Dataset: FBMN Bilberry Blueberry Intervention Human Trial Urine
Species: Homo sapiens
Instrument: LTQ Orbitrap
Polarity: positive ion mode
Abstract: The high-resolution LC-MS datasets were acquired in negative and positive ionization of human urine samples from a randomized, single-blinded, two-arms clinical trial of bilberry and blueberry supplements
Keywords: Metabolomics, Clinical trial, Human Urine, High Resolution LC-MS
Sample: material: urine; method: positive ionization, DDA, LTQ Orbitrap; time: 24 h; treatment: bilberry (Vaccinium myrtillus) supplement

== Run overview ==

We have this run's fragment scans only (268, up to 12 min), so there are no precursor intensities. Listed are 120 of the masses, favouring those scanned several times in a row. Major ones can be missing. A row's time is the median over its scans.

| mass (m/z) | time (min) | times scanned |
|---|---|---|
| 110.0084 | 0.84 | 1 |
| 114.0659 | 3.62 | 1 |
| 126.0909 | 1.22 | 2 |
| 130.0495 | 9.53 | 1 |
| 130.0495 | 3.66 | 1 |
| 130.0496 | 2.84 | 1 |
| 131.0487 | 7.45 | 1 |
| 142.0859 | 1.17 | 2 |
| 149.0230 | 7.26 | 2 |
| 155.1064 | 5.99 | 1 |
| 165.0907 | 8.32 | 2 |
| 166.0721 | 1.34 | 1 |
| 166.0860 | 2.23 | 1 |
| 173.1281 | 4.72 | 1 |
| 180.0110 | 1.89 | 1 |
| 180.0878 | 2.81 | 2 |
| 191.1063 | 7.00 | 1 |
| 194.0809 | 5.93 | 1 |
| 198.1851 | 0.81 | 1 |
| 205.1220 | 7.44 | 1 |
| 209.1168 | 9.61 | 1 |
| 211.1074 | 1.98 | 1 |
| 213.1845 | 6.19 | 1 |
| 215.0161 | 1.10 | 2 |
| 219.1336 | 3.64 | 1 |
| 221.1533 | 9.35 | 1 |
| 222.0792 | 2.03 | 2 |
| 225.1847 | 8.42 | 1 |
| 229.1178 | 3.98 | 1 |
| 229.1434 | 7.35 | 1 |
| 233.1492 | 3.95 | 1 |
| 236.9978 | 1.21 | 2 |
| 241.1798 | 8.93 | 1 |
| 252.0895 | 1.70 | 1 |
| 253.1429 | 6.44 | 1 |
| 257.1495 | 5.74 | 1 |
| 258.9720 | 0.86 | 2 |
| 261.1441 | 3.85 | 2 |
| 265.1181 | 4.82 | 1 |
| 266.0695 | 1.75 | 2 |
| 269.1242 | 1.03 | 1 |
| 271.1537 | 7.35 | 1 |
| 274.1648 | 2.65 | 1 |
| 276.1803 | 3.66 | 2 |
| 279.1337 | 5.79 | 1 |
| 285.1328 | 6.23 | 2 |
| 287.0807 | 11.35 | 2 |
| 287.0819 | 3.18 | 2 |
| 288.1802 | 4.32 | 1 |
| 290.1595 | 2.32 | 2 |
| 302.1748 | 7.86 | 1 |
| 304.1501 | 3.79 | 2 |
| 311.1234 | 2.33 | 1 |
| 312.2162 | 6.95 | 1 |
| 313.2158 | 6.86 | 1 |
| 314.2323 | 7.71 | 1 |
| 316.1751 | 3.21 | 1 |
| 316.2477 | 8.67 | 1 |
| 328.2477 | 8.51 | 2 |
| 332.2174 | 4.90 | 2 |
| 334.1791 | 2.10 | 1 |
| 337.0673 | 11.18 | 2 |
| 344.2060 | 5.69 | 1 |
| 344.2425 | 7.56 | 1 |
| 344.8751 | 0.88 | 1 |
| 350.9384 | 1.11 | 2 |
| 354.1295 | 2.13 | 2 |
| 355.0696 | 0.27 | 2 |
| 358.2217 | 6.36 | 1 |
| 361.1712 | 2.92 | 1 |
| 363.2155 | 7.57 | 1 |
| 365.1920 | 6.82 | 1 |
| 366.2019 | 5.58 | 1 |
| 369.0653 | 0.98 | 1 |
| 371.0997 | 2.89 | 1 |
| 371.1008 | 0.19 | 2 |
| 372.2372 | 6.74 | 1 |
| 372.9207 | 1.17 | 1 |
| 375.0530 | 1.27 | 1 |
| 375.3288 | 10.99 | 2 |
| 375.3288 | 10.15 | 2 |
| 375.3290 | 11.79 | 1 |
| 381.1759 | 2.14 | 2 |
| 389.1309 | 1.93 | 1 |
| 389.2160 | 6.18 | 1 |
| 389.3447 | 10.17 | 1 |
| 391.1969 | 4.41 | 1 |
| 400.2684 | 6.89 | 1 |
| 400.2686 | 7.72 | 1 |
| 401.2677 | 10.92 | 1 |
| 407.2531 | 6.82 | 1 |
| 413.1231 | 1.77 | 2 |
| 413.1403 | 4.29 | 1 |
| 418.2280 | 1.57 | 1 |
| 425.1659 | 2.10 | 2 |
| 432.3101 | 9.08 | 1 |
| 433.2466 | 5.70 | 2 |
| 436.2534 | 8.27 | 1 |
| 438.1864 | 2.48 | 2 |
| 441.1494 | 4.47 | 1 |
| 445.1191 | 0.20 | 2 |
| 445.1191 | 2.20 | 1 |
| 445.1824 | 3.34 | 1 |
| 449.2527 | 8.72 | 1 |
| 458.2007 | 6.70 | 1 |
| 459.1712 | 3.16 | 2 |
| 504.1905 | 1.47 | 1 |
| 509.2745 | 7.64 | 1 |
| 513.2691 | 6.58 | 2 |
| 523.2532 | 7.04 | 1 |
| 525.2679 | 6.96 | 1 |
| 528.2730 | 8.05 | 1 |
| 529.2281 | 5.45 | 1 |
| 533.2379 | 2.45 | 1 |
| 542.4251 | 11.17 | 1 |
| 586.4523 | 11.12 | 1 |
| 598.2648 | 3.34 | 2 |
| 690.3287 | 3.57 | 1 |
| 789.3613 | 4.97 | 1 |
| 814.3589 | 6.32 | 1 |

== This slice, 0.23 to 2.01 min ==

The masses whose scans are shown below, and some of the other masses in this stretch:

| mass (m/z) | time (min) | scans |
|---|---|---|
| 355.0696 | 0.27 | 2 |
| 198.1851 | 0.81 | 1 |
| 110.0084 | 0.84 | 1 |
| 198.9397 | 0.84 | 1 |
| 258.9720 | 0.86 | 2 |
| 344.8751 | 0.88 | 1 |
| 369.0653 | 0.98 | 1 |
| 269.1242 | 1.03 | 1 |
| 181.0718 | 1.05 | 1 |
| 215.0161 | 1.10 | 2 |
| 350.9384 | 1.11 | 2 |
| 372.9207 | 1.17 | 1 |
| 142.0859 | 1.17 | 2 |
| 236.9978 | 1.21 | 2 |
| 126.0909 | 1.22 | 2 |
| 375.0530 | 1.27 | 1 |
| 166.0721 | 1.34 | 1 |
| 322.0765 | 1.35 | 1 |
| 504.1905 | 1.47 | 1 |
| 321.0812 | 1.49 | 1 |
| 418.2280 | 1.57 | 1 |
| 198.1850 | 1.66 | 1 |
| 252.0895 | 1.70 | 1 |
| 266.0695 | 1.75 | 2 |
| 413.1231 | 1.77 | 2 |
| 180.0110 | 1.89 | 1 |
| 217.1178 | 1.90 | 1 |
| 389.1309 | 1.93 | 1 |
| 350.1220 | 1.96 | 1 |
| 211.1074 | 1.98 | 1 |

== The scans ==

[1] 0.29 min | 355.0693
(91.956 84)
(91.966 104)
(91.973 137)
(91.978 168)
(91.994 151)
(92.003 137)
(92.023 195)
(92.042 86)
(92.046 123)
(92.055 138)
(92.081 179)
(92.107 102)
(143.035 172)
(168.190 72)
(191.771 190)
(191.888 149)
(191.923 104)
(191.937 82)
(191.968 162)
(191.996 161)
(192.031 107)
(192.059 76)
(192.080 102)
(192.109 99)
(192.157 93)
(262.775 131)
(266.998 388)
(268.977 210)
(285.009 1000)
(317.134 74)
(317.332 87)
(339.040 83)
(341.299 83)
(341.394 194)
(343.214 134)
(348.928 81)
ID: Likely siloxane background ion. A better scan would help confirm this.

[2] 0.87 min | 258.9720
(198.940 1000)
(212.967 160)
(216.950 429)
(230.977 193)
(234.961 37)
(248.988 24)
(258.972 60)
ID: Likely inorganic or metal-containing ion.

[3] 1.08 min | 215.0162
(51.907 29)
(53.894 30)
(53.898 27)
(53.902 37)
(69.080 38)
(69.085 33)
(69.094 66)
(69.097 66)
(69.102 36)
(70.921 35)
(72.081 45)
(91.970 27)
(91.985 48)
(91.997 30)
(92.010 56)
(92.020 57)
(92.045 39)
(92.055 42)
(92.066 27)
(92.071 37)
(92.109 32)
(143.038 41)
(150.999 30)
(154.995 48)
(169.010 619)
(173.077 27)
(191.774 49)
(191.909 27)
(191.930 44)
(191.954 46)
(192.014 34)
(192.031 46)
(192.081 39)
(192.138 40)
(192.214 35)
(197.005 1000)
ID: [M+Na]+ of C6H8O7; best candidate, uncertain: Citric acid, O=C(O)CC(O)(CC(=O)O)C(=O)O. A better scan would help confirm this.
Ranked candidates for C6H8O7 [M+Na]+: Citric acid, O=C(O)CC(O)(CC(=O)O)C(=O)O, p=53%; something else, p=47%
Peak formulas, by exact mass: m/z 154.995 C4H4NaO5+ (C2H4O2 lost); m/z 169.010 C5H6NaO5+ (CH2O2 lost); m/z 197.005 C6H6NaO6+ (H2O lost)

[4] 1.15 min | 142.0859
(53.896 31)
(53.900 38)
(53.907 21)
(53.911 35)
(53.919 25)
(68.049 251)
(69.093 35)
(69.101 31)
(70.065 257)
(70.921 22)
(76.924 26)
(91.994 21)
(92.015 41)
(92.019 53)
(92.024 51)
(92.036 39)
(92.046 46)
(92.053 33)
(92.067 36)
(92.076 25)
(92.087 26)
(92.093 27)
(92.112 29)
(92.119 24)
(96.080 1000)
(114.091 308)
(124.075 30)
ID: The ion is C7H12NO2+. A better scan would help confirm this.
Peak formulas, by exact mass: m/z 68.049 C4H6N+ (C3H6O2 lost); m/z 70.065 C4H8N+ (C3H4O2 lost); m/z 96.080 C6H10N+ (CH2O2 lost); m/z 114.091 C6H12NO+ (CO lost)

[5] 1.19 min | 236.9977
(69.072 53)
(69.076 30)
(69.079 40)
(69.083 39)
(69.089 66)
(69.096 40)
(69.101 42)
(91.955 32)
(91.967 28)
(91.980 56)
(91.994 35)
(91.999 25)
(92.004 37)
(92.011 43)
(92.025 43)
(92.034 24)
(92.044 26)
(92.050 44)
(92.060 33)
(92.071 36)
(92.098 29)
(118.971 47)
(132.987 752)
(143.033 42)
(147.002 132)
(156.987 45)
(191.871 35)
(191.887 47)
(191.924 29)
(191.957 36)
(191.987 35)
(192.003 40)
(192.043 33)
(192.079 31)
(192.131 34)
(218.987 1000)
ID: Candidate ion formulas, none certain: C7H10O5PS+, score 0.15; C8H10ClO4S+, score 0.09. Neutral losses: H2O to 218.987.

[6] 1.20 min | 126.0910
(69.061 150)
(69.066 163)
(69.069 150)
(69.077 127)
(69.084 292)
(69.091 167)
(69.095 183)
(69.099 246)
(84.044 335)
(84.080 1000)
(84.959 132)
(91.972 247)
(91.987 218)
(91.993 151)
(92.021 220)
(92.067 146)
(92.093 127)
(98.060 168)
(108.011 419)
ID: Best ion formula, uncertain: C7H12NO+. Much of the strong signal is not assigned to this ion.

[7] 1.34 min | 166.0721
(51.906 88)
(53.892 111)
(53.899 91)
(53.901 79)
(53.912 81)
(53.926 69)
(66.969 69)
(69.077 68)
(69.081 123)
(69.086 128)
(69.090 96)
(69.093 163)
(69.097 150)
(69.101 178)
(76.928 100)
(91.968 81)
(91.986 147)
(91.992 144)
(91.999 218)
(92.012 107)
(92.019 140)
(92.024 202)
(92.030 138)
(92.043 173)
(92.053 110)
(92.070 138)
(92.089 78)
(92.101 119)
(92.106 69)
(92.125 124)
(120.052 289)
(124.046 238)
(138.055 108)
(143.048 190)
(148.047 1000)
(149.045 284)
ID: Best ion formula, uncertain: C6H8N5O+. Much of the strong signal is not assigned to this ion.

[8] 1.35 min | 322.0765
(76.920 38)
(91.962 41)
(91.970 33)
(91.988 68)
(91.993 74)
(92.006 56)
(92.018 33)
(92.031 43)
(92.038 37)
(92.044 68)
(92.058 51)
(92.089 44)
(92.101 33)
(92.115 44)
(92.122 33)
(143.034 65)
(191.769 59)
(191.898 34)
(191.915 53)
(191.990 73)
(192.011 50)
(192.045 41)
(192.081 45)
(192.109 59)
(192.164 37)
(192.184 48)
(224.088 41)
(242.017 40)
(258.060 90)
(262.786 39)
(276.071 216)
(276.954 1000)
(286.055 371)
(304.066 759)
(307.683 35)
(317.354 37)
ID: Best ion formula, uncertain: C11H16NO10+.
Peak formulas, by exact mass: m/z 143.034 C6H7O4+; m/z 258.060 C10H12NO7+ (CH2O2 + H2O lost); m/z 276.071 C10H14NO8+ (CH2O2 lost); m/z 286.055 C11H12NO8+ (2 H2O lost); m/z 304.066 C11H14NO9+ (H2O lost)

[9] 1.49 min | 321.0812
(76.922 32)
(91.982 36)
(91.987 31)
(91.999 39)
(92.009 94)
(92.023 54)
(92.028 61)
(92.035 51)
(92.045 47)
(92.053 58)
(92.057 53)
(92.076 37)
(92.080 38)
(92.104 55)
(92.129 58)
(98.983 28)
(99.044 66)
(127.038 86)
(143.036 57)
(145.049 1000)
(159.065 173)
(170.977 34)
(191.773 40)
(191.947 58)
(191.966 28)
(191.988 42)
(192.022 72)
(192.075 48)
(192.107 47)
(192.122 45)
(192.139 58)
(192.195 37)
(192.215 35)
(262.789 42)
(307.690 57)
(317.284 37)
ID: Likely formula C12H16O10 ([M+H]+, ion C12H17O10+).
Peak formulas, by exact mass: m/z 99.044 C5H7O2+; m/z 127.038 C6H7O3+; m/z 145.049 C6H9O4+; m/z 159.065 C7H11O4+

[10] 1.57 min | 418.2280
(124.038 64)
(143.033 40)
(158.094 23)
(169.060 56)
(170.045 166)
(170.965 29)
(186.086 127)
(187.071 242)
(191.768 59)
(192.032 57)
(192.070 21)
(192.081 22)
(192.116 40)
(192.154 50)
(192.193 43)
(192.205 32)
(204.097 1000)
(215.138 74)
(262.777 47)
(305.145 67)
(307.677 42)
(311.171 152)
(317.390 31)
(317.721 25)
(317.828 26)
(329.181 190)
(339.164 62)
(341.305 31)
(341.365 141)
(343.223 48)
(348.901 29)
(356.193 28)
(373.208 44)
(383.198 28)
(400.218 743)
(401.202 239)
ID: Neutral losses: NH3 to 401.202, H2O to 400.218.

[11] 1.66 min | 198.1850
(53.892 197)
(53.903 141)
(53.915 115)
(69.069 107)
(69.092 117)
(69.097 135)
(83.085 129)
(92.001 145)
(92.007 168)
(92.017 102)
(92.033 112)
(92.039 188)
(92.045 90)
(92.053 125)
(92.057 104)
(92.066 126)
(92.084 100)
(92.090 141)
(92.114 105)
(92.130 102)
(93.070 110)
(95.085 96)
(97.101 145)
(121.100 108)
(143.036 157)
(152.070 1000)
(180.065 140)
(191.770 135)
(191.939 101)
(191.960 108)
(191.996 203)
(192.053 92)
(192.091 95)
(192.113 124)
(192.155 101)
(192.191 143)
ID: Best ion formula, uncertain: C12H24NO+. Much of the strong signal is not assigned to this ion.

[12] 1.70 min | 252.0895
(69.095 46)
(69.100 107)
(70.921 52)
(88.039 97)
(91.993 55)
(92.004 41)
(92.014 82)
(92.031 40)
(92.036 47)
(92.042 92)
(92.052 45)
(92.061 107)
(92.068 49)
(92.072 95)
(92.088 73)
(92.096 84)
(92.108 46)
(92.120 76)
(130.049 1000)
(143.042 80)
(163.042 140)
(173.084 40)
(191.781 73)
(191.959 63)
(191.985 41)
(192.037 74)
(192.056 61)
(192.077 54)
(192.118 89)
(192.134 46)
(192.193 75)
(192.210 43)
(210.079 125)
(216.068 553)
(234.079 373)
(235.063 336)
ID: Likely formula C9H17NO5S ([M+H]+, ion C9H18NO5S+). Likely class: Carboxylic acids and derivatives.
Ranked candidates for C9H17NO5S [M+H]+: N-Acetyl-S- (3,4-dihydroxybutyl)-cysteine, CC(=O)NC(CSCCC(O)CO)C(=O)O, p=32%; CC(=O)NC(CS(=O)CCCCO)C(=O)O (in silico), p=6%; something else, p=62%
Peak formulas, by exact mass: m/z 88.039 C3H6NO2+; m/z 92.052 C3H10NS+; m/z 92.061 C7H8+•; m/z 130.049 C5H8NO3+; m/z 163.042 C6H11O3S+ (C3H7NO2 lost); m/z 210.079 C7H16NO4S+ (C2H2O lost); m/z 216.068 C9H14NO3S+ (2 H2O lost); m/z 234.079 C9H16NO4S+ (H2O lost); m/z 235.063 C9H15O5S+ (NH3 lost)

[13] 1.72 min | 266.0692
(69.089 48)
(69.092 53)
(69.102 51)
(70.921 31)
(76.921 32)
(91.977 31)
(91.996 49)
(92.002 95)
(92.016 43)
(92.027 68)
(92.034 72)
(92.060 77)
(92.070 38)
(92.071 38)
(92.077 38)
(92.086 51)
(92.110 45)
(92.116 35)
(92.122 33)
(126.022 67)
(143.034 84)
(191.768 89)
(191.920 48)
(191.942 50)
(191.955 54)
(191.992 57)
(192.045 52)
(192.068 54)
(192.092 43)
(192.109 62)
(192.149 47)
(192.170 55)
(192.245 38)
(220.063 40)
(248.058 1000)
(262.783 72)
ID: Best ion formula, uncertain: C9H16NO6S+. A better scan would help confirm this.
Peak formulas, by exact mass: m/z 92.016 C2H6NOS+; m/z 92.034 C2H6NO3+; m/z 126.022 C2H8NO3S+; m/z 143.034 C6H7O4+; m/z 192.068 C7H14NO3S+ (C2H2O3 lost); m/z 248.058 C9H14NO5S+ (H2O lost)

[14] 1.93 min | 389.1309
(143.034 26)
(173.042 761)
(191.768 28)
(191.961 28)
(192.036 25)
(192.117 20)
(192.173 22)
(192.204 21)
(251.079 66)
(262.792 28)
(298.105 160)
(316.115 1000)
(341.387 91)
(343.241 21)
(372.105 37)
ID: [M+Na]+ of C17H22N2O7; best candidate, uncertain: Tryptophan 2-C-mannoside, NC(Cc1c(C2OC(CO)C(O)C(O)C2O)[nH]c2ccccc12)C(=O)O. Another ion of the same compound would help confirm this.
Peak formulas, by exact mass: m/z 173.042 C5H10NaO5+; m/z 251.079 C13H12N2NaO2+; m/z 298.105 C15H17NNaO4+ (C2H5NO3 lost); m/z 316.115 C15H19NNaO5+ (C2H3NO2 lost)

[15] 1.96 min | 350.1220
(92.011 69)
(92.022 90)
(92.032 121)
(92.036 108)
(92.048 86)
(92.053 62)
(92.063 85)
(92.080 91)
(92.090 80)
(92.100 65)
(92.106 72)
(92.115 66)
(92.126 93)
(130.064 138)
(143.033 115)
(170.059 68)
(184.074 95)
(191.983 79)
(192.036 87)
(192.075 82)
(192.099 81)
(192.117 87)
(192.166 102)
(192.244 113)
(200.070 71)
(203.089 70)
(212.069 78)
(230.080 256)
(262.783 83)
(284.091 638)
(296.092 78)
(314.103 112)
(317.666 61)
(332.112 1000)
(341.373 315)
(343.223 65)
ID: Best ion formula, uncertain: C17H20NO7+. A better scan would help confirm this.
Peak formulas, by exact mass: m/z 92.048 C6H6N+; m/z 130.064 C9H8N+; m/z 143.033 C6H7O4+; m/z 170.059 C11H8NO+; m/z 200.070 C12H10NO2+; m/z 230.080 C13H12NO3+; m/z 284.091 C16H14NO4+; m/z 296.092 C17H14NO4+ (3 H2O lost); m/z 332.112 C17H18NO6+ (H2O lost)

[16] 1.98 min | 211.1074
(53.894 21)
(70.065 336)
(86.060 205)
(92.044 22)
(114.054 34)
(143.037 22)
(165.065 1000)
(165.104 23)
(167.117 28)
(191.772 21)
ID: Likely formula C10H14N2O3 ([M+H]+, ion C10H15N2O3+).
Ranked candidates for C10H14N2O3 [M+H]+: Cyclic-Pro-hyp, O=C1C2CC(O)CN2C(=O)C2CCCN12, p=37%; C=CCC1C(=O)N2CCCC2C(=O)N1O, p=5%; something else, p=58%
Peak formulas, by exact mass: m/z 70.065 C4H8N+; m/z 86.060 C4H8NO+; m/z 165.065 C8H9N2O2+ (C2H6O lost)

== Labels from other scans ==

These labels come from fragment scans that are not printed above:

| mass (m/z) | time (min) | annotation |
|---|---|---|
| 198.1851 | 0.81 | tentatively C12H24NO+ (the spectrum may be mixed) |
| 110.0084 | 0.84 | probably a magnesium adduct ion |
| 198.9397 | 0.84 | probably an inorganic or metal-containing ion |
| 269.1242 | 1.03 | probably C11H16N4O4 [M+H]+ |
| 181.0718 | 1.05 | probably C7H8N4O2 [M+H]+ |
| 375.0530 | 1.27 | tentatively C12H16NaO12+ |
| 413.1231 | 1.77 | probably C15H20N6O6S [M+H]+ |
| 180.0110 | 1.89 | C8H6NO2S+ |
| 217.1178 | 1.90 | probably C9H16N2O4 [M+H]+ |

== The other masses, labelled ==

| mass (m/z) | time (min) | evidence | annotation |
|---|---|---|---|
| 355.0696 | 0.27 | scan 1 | probably a siloxane background ion |
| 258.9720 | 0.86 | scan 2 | probably an inorganic or metal-containing ion |
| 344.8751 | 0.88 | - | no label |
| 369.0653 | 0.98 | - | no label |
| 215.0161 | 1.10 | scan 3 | tentatively Citric acid, C6H8O7 [M+Na]+ |
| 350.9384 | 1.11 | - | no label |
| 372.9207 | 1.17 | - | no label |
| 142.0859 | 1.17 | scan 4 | probably C7H12NO2+ |
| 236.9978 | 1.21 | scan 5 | no label |
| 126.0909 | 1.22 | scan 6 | tentatively C7H12NO+ (the spectrum may be mixed) |
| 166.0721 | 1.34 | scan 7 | tentatively C6H8N5O+ (the spectrum may be mixed) |
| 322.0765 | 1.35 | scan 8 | tentatively C11H16NO10+ |
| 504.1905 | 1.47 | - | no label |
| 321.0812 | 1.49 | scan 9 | probably C12H16O10 [M+H]+ |
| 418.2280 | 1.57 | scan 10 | no label |
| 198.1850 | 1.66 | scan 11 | tentatively C12H24NO+ (the spectrum may be mixed) |
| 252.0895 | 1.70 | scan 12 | probably C9H17NO5S [M+H]+ |
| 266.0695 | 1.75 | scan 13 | tentatively C9H16NO6S+ |
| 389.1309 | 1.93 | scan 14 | tentatively Tryptophan 2-C-mannoside, C17H22N2O7 [M+Na]+ |
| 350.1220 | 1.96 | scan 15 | tentatively C17H20NO7+ |
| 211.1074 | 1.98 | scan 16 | probably C10H14N2O3 [M+H]+ |